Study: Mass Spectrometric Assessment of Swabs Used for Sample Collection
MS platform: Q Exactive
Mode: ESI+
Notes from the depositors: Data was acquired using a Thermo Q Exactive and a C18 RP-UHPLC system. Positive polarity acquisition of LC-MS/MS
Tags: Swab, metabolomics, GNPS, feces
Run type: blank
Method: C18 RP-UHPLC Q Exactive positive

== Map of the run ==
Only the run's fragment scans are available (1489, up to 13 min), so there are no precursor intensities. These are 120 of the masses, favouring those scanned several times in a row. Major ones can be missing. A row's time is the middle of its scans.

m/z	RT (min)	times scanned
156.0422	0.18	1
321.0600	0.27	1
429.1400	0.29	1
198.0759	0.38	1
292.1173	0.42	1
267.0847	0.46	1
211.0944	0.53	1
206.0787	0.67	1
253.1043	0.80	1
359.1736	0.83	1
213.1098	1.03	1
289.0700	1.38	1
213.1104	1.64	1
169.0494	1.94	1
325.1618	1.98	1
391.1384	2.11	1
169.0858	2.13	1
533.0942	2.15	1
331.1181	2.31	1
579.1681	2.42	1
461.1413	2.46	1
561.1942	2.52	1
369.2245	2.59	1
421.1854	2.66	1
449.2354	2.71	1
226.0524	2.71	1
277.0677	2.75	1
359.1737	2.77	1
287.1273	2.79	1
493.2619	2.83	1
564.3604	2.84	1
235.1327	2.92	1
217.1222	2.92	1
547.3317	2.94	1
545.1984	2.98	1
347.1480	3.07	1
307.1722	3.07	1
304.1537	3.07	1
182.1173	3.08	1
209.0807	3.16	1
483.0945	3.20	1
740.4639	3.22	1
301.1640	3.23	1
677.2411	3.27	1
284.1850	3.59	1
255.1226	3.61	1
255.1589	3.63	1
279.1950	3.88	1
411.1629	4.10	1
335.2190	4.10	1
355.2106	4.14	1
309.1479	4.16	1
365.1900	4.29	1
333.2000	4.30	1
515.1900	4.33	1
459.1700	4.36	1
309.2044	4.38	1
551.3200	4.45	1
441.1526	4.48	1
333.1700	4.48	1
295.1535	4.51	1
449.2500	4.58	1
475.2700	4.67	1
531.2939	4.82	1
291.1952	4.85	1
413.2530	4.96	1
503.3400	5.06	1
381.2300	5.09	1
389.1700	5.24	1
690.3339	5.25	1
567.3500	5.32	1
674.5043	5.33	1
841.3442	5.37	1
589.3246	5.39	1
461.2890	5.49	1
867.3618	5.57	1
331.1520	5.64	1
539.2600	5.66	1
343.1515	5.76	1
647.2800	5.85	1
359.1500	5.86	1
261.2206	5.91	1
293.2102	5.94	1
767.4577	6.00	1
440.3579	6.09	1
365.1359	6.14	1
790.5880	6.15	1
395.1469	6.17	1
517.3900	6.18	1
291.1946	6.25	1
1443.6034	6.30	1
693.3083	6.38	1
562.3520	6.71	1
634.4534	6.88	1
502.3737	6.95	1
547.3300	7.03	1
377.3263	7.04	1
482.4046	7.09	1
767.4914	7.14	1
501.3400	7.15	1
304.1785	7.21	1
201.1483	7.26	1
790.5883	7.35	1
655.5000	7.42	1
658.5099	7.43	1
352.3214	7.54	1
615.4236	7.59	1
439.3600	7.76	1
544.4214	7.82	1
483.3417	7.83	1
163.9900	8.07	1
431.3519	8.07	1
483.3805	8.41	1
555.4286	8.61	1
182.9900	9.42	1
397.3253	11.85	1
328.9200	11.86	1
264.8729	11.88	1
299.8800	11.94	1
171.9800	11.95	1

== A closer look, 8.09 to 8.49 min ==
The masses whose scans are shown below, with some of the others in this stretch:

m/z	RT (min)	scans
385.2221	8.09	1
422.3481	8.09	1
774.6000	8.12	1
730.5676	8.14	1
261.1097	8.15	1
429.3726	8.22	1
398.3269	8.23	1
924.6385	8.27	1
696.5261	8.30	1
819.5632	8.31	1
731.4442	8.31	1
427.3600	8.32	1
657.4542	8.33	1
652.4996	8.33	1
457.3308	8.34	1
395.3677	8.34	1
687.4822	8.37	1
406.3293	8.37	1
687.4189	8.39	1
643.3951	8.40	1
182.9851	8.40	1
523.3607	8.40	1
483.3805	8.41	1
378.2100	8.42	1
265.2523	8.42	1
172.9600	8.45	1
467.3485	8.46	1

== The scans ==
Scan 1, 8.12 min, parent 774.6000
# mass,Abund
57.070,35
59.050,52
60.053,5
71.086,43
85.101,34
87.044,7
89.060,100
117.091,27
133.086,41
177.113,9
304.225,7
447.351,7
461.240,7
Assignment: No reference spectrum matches. Formula: undetermined. Fragments with one fitting formula: 133.086 C6H13O3+, 117.091 C6H13O2+, 89.060 C4H9O2+, 87.044 C4H7O2+, 85.101 C6H13+, 71.086 C5H11+, 59.050 C3H7O+, 57.070 C4H9+.

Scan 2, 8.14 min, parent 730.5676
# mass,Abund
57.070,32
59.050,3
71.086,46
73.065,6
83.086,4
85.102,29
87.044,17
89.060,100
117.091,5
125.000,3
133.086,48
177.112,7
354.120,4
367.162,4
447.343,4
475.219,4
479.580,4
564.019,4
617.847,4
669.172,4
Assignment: Tentative composition C37H80NO12+. (p = 0.58).
Chance of each structure for C37H76O12 [M+NH4]+:
  50% CCCCCCCCCCCCCCCOCCOCCOCCOCCOCCOCCOCCOCCOCCOCCOCCO
  50% something else
Peak formulas, by exact mass:
  57.070: C4H9+
  71.086: C5H11+
  73.065: C4H9O+
  85.102: C6H13+
  87.044: C4H7O2+
  89.060: C4H9O2+
  117.091: C6H13O2+
  133.086: C6H13O3+
  177.112: C8H17O4+

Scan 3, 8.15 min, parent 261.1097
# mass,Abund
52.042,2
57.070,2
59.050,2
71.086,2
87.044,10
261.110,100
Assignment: Ion C13H18NaO4+, likely [M+Na]+ of C13H18O4; structure open. (p = 0.72).
Chance of each structure for C13H18O4 [M+Na]+:
  10% 2-methoxyethyl 4-phenoxybutanoate, COCCOC(=O)CCCOc1ccccc1
  90% something else
Peak formulas, by exact mass:
  57.070: C4H9+
  59.050: C3H7O+
  71.086: C5H11+ (loss of C8H7NaO4)
  87.044: C4H7O2+ (loss of C9H11NaO2)
  261.110: C13H18NaO4+ precursor

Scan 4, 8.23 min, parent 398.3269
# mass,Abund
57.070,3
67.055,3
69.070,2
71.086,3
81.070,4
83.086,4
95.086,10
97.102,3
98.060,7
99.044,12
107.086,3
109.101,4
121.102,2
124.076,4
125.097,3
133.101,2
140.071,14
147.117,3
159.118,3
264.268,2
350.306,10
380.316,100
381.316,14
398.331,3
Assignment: The ion is C23H44NO4+. (p = 0.99).
Peak formulas, by exact mass:
  95.086: C7H11+
  98.060: C5H8NO+
  99.044: C5H7O2+
  109.101: C8H13+
  124.076: C7H10NO+
  140.071: C7H10NO2+
  350.306: C22H40NO2+ (loss of CH4O2)
  380.316: C23H42NO3+ (loss of H2O)
  398.331: C23H44NO4+ precursor

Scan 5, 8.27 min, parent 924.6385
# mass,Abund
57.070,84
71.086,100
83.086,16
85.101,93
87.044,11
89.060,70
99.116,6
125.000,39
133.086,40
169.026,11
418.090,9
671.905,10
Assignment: [M+NH4]+ of C44H91O16P; a weak lead is CCCCCCCCCCOCCOCCOCCOCCOCCOCCOP(=O)(O)OCCOCCOCCOCCOCCOCCOCCCCCCCCCC or something close to it. (p = 0.53).
Peak formulas, by exact mass:
  57.070: C4H9+
  71.086: C5H11+
  83.086: C6H11+
  85.101: C6H13+
  87.044: C4H7O2+
  89.060: C4H9O2+
  99.116: C7H15+
  125.000: C2H6O4P+
  133.086: C6H13O3+
  169.026: C4H10O5P+

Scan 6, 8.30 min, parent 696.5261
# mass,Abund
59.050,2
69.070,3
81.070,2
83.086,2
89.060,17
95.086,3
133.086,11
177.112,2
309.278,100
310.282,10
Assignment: [M+NH4]+ of C36H70O11; a weak lead is CCCCCCCCC=CCCCCCCCC(=O)OCCOCCOCCOCCOCCOCCOCCOCCOCCO or something close to it. (p = 0.65).
Peak formulas, by exact mass:
  89.060: C4H9O2+
  133.086: C6H13O3+
  309.278: C20H37O2+

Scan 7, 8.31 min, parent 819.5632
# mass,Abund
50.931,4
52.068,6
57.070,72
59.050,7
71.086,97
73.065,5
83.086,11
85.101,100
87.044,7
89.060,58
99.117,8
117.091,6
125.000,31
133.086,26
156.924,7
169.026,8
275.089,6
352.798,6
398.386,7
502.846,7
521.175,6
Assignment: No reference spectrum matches. Formula: undetermined. Fragments with one fitting formula: 133.086 C6H13O3+, 117.091 C6H13O2+, 99.117 C7H15+, 89.060 C4H9O2+, 87.044 C4H7O2+, 85.101 C6H13+, 83.086 C6H11+, 73.065 C4H9O+, 71.086 C5H11+, 59.050 C3H7O+, 57.070 C4H9+.

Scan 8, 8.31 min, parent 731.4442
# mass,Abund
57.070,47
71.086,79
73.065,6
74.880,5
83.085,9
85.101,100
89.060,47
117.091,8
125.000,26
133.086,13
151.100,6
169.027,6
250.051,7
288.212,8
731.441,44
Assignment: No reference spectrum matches. Formula: undetermined. Fragments with one fitting formula: 133.086 C6H13O3+, 89.060 C4H9O2+, 85.101 C6H13+, 83.085 C6H11+, 73.065 C4H9O+, 71.086 C5H11+, 57.070 C4H9+.

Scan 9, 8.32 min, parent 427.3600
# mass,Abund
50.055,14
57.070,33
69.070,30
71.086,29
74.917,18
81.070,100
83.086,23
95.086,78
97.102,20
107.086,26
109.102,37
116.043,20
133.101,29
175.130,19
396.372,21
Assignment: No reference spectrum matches. Formula candidates: C26H51O2S+ 0.08. Fragments with one fitting formula: 133.101 C10H13+, 109.102 C8H13+, 107.086 C8H11+, 97.102 C7H13+, 95.086 C7H11+, 83.086 C6H11+, 81.070 C6H9+, 71.086 C5H11+, 69.070 C5H9+, 57.070 C4H9+.

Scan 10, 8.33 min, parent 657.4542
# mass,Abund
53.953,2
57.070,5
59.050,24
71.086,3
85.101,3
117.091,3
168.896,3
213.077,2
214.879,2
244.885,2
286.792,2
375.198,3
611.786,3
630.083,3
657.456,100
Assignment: [M+Na]+ of C34H66O10; a weak lead is CCCCCCCCC=CCCCCCCCC(=O)OCCOCCOCCOCCOCCOCCOCCOCCO or something close to it. (p = 0.54). Likely class: Fatty Acyls. This ion alone may not settle the call.
Peak formulas, by exact mass:
  57.070: C4H9+
  59.050: C3H7O+
  71.086: C5H11+
  85.101: C6H13+
  117.091: C6H13O2+
  375.198: C16H32NaO8+
  657.456: C34H66NaO10+ precursor

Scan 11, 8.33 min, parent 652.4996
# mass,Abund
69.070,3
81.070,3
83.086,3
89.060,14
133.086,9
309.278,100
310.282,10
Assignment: Comes out with scan 10, and the two masses fit one molecule, C34H66O10, as [M+Na]+ there and [M+NH4]+ here. [M+NH4]+ of C34H66O10; a weak lead is CCCCCCCCC=CCCCCCCCC(=O)OCCOCCOCCOCCOCCOCCOCCOCCO or something close to it. (p = 0.59).
Peak formulas, by exact mass:
  309.278: C20H37O2+

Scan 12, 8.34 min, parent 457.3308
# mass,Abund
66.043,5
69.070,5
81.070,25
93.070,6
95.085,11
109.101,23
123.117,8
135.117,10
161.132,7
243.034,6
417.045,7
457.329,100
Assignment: Tentative composition C29H45O4+. (p = 0.69).
Chance of each structure for C29H44O4 [M+H]+:
  12% CC(=O)OC1C=CC2(C)C(=CC(=O)C3C2CCC2(C)C(C(C)CCCC(C)(C)O)CCC32)C1
  4% Diosgenin acetate, CC(=O)OC1CCC2(C)C(=CCC3C2CCC2(C)C3CC3OC4(CCC(C)CO4)C(C)C32)C1
  84% something else
Peak formulas, by exact mass:
  69.070: C5H9+
  81.070: C6H9+
  93.070: C7H9+
  95.085: C7H11+
  109.101: C8H13+
  123.117: C9H15+
  135.117: C10H15+
  161.132: C12H17+
  457.329: C29H45O4+ precursor

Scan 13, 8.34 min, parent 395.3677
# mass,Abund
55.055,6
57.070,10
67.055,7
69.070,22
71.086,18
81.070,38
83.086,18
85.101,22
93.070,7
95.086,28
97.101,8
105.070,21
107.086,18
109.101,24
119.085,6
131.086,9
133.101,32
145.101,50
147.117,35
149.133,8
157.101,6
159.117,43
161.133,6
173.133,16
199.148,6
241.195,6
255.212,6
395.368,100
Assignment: Ion C29H47+, likely [M+H-2H2O]+ of C29H50O2; structure open. (p = 0.86). Likely class: Steroids and steroid derivatives.
Peak formulas, by exact mass:
  55.055: C4H7+
  57.070: C4H9+
  67.055: C5H7+
  69.070: C5H9+
  71.086: C5H11+
  81.070: C6H9+
  83.086: C6H11+
  85.101: C6H13+
  93.070: C7H9+
  95.086: C7H11+
  97.101: C7H13+
  105.070: C8H9+
  107.086: C8H11+
  109.101: C8H13+
  119.085: C9H11+
  131.086: C10H11+
  133.101: C10H13+
  145.101: C11H13+
  147.117: C11H15+
  149.133: C11H17+
  157.101: C12H13+
  159.117: C12H15+
  161.133: C12H17+
  173.133: C13H17+
  199.148: C15H19+ (loss of C14H28)
  241.195: C18H25+ (loss of C11H22)
  255.212: C19H27+ (loss of C10H20)
  395.368: C29H47+ precursor

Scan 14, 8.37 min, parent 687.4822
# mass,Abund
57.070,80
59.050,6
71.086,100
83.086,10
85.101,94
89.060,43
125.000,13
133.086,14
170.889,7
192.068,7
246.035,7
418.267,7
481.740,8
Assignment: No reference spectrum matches. Formula candidates: C33H73N2O8P2+ 0.17. Fragments with one fitting formula: 89.060 C4H9O2+, 85.101 C6H13+, 83.086 C6H11+, 71.086 C5H11+, 59.050 C3H7O+, 57.070 C4H9+.

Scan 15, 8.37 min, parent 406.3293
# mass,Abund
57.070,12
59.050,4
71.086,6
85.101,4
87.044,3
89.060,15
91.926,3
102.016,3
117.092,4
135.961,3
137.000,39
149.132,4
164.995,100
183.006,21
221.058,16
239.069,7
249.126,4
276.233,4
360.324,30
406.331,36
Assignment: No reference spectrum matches. Formula: undetermined. Neutral losses: CH2O2 to 360.324. Fragments with one fitting formula: 89.060 C4H9O2+, 71.086 C5H11+, 57.070 C4H9+.

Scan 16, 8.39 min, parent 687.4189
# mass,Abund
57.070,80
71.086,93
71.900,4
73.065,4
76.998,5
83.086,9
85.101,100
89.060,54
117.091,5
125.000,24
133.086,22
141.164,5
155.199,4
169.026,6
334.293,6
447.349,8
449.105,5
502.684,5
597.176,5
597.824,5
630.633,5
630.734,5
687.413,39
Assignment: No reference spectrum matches. Formula: undetermined. Fragments with one fitting formula: 141.164 C10H21+, 133.086 C6H13O3+, 117.091 C6H13O2+, 89.060 C4H9O2+, 85.101 C6H13+, 83.086 C6H11+, 71.086 C5H11+, 57.070 C4H9+.

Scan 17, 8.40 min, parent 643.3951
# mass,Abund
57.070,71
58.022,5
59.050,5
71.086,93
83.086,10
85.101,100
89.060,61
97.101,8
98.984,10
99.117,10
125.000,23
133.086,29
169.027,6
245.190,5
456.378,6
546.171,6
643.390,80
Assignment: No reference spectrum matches. Formula: undetermined. Fragments with one fitting formula: 99.117 C7H15+, 97.101 C7H13+, 89.060 C4H9O2+, 85.101 C6H13+, 83.086 C6H11+, 71.086 C5H11+, 57.070 C4H9+.

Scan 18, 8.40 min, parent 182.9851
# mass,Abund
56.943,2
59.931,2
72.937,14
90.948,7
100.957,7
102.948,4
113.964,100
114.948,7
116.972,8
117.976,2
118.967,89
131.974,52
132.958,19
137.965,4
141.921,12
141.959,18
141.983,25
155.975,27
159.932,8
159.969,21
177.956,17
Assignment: Likely inorganic or metal-containing ion. (p = 0.80)

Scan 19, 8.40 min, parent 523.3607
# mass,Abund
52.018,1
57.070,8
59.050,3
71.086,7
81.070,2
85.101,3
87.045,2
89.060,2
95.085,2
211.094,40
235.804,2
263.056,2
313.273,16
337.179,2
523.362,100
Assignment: Tentative composition C28H52NaO7+.
Peak formulas, by exact mass:
  57.070: C4H9+
  59.050: C3H7O+
  71.086: C5H11+
  81.070: C6H9+
  85.101: C6H13+
  87.045: C4H7O2+
  95.085: C7H11+
  211.094: C9H16NaO4+
  313.273: C19H37O3+
  523.362: C28H52NaO7+ precursor

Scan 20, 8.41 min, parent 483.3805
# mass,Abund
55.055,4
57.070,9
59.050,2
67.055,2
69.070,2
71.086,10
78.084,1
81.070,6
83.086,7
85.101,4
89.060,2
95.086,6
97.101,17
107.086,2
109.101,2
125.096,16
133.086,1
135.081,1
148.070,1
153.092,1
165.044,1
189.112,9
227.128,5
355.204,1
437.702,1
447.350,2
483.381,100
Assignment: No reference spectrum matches. Formula candidates: C27H51N2O5+ 0.21; C32H51O3+ 0.17. Fragments with one fitting formula: 153.092 C9H13O2+, 135.081 C9H11O+, 109.101 C8H13+, 107.086 C8H11+, 97.101 C7H13+, 95.086 C7H11+, 89.060 C4H9O2+, 85.101 C6H13+, 83.086 C6H11+, 81.070 C6H9+, 71.086 C5H11+, 69.070 C5H9+, 67.055 C5H7+, 59.050 C3H7O+, 57.070 C4H9+, 55.055 C4H7+.

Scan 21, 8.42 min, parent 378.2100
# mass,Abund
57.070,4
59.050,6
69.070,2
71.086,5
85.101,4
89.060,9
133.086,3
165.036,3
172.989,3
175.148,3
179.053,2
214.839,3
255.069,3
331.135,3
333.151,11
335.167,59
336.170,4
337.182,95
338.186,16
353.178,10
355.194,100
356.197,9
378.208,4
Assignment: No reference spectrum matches. Formula: undetermined. Fragments with one fitting formula: 89.060 C4H9O2+, 59.050 C3H7O+.

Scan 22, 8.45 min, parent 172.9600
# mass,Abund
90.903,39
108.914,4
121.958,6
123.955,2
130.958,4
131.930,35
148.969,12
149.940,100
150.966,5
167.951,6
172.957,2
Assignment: Likely inorganic or metal-containing ion. (p = 0.80)

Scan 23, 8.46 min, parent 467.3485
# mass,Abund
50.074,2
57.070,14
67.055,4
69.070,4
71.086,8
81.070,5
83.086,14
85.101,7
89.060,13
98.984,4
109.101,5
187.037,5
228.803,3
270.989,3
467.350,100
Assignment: Tentative composition C24H52O6P+. (p = 0.54).
Peak formulas, by exact mass:
  57.070: C4H9+
  67.055: C5H7+
  69.070: C5H9+
  71.086: C5H11+
  81.070: C6H9+
  83.086: C6H11+
  85.101: C6H13+
  98.984: H4O4P+
  109.101: C8H13+
  187.037: C4H12O6P+
  467.350: C24H52O6P+ precursor

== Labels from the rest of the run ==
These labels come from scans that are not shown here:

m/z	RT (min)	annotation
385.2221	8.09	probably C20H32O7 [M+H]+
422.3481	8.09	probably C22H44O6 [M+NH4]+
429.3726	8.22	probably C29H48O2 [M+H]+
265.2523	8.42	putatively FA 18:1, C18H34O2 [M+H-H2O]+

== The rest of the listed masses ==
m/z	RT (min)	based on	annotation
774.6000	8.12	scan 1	not assigned
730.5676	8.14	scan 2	tentatively C37H80NO12+
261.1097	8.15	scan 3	probably C13H18O4 [M+Na]+
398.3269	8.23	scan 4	C23H44NO4+
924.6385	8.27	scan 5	tentatively CCCCCCCCCCOCCOCCOCCOCCOCCOCCOP(=O)(O)OCCOCCOCCOCCOCCOCCOCCCCCCCCCC or an isomer, C44H91O16P [M+NH4]+, usually a lab contaminant
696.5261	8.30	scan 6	tentatively CCCCCCCCC=CCCCCCCCC(=O)OCCOCCOCCOCCOCCOCCOCCOCCOCCO or an isomer, C36H70O11 [M+NH4]+, usually a lab contaminant
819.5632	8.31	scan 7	not assigned
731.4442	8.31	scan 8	not assigned
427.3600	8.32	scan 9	not assigned
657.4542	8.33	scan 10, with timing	probably [M+Na]+ of the molecule that gives 652.4996 (C34H66O10), usually a lab contaminant
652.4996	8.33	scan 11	tentatively CCCCCCCCC=CCCCCCCCC(=O)OCCOCCOCCOCCOCCOCCOCCOCCO or an isomer, C34H66O10 [M+NH4]+, usually a lab contaminant
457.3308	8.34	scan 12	tentatively C29H45O4+
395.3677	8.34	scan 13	probably C29H50O2 [M+H-2H2O]+
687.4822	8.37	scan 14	not assigned
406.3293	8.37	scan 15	not assigned
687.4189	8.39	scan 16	not assigned
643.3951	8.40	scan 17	not assigned
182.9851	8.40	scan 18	probably an inorganic or metal-containing ion
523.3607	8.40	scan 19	tentatively C28H52NaO7+
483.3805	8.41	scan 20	not assigned
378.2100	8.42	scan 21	not assigned
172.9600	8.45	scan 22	probably an inorganic or metal-containing ion
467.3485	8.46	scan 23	tentatively C24H52O6P+

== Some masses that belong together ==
- At 8.33 min, 2 masses probably come from one molecule, tentatively CCCCCCCCC=CCCCCCCCC(=O)OCCOCCOCCOCCOCCOCCOCCOCCO or an isomer (C34H66O10), usually a lab contaminant: 652.4996 [M+NH4]+ and 657.4542 [M+Na]+.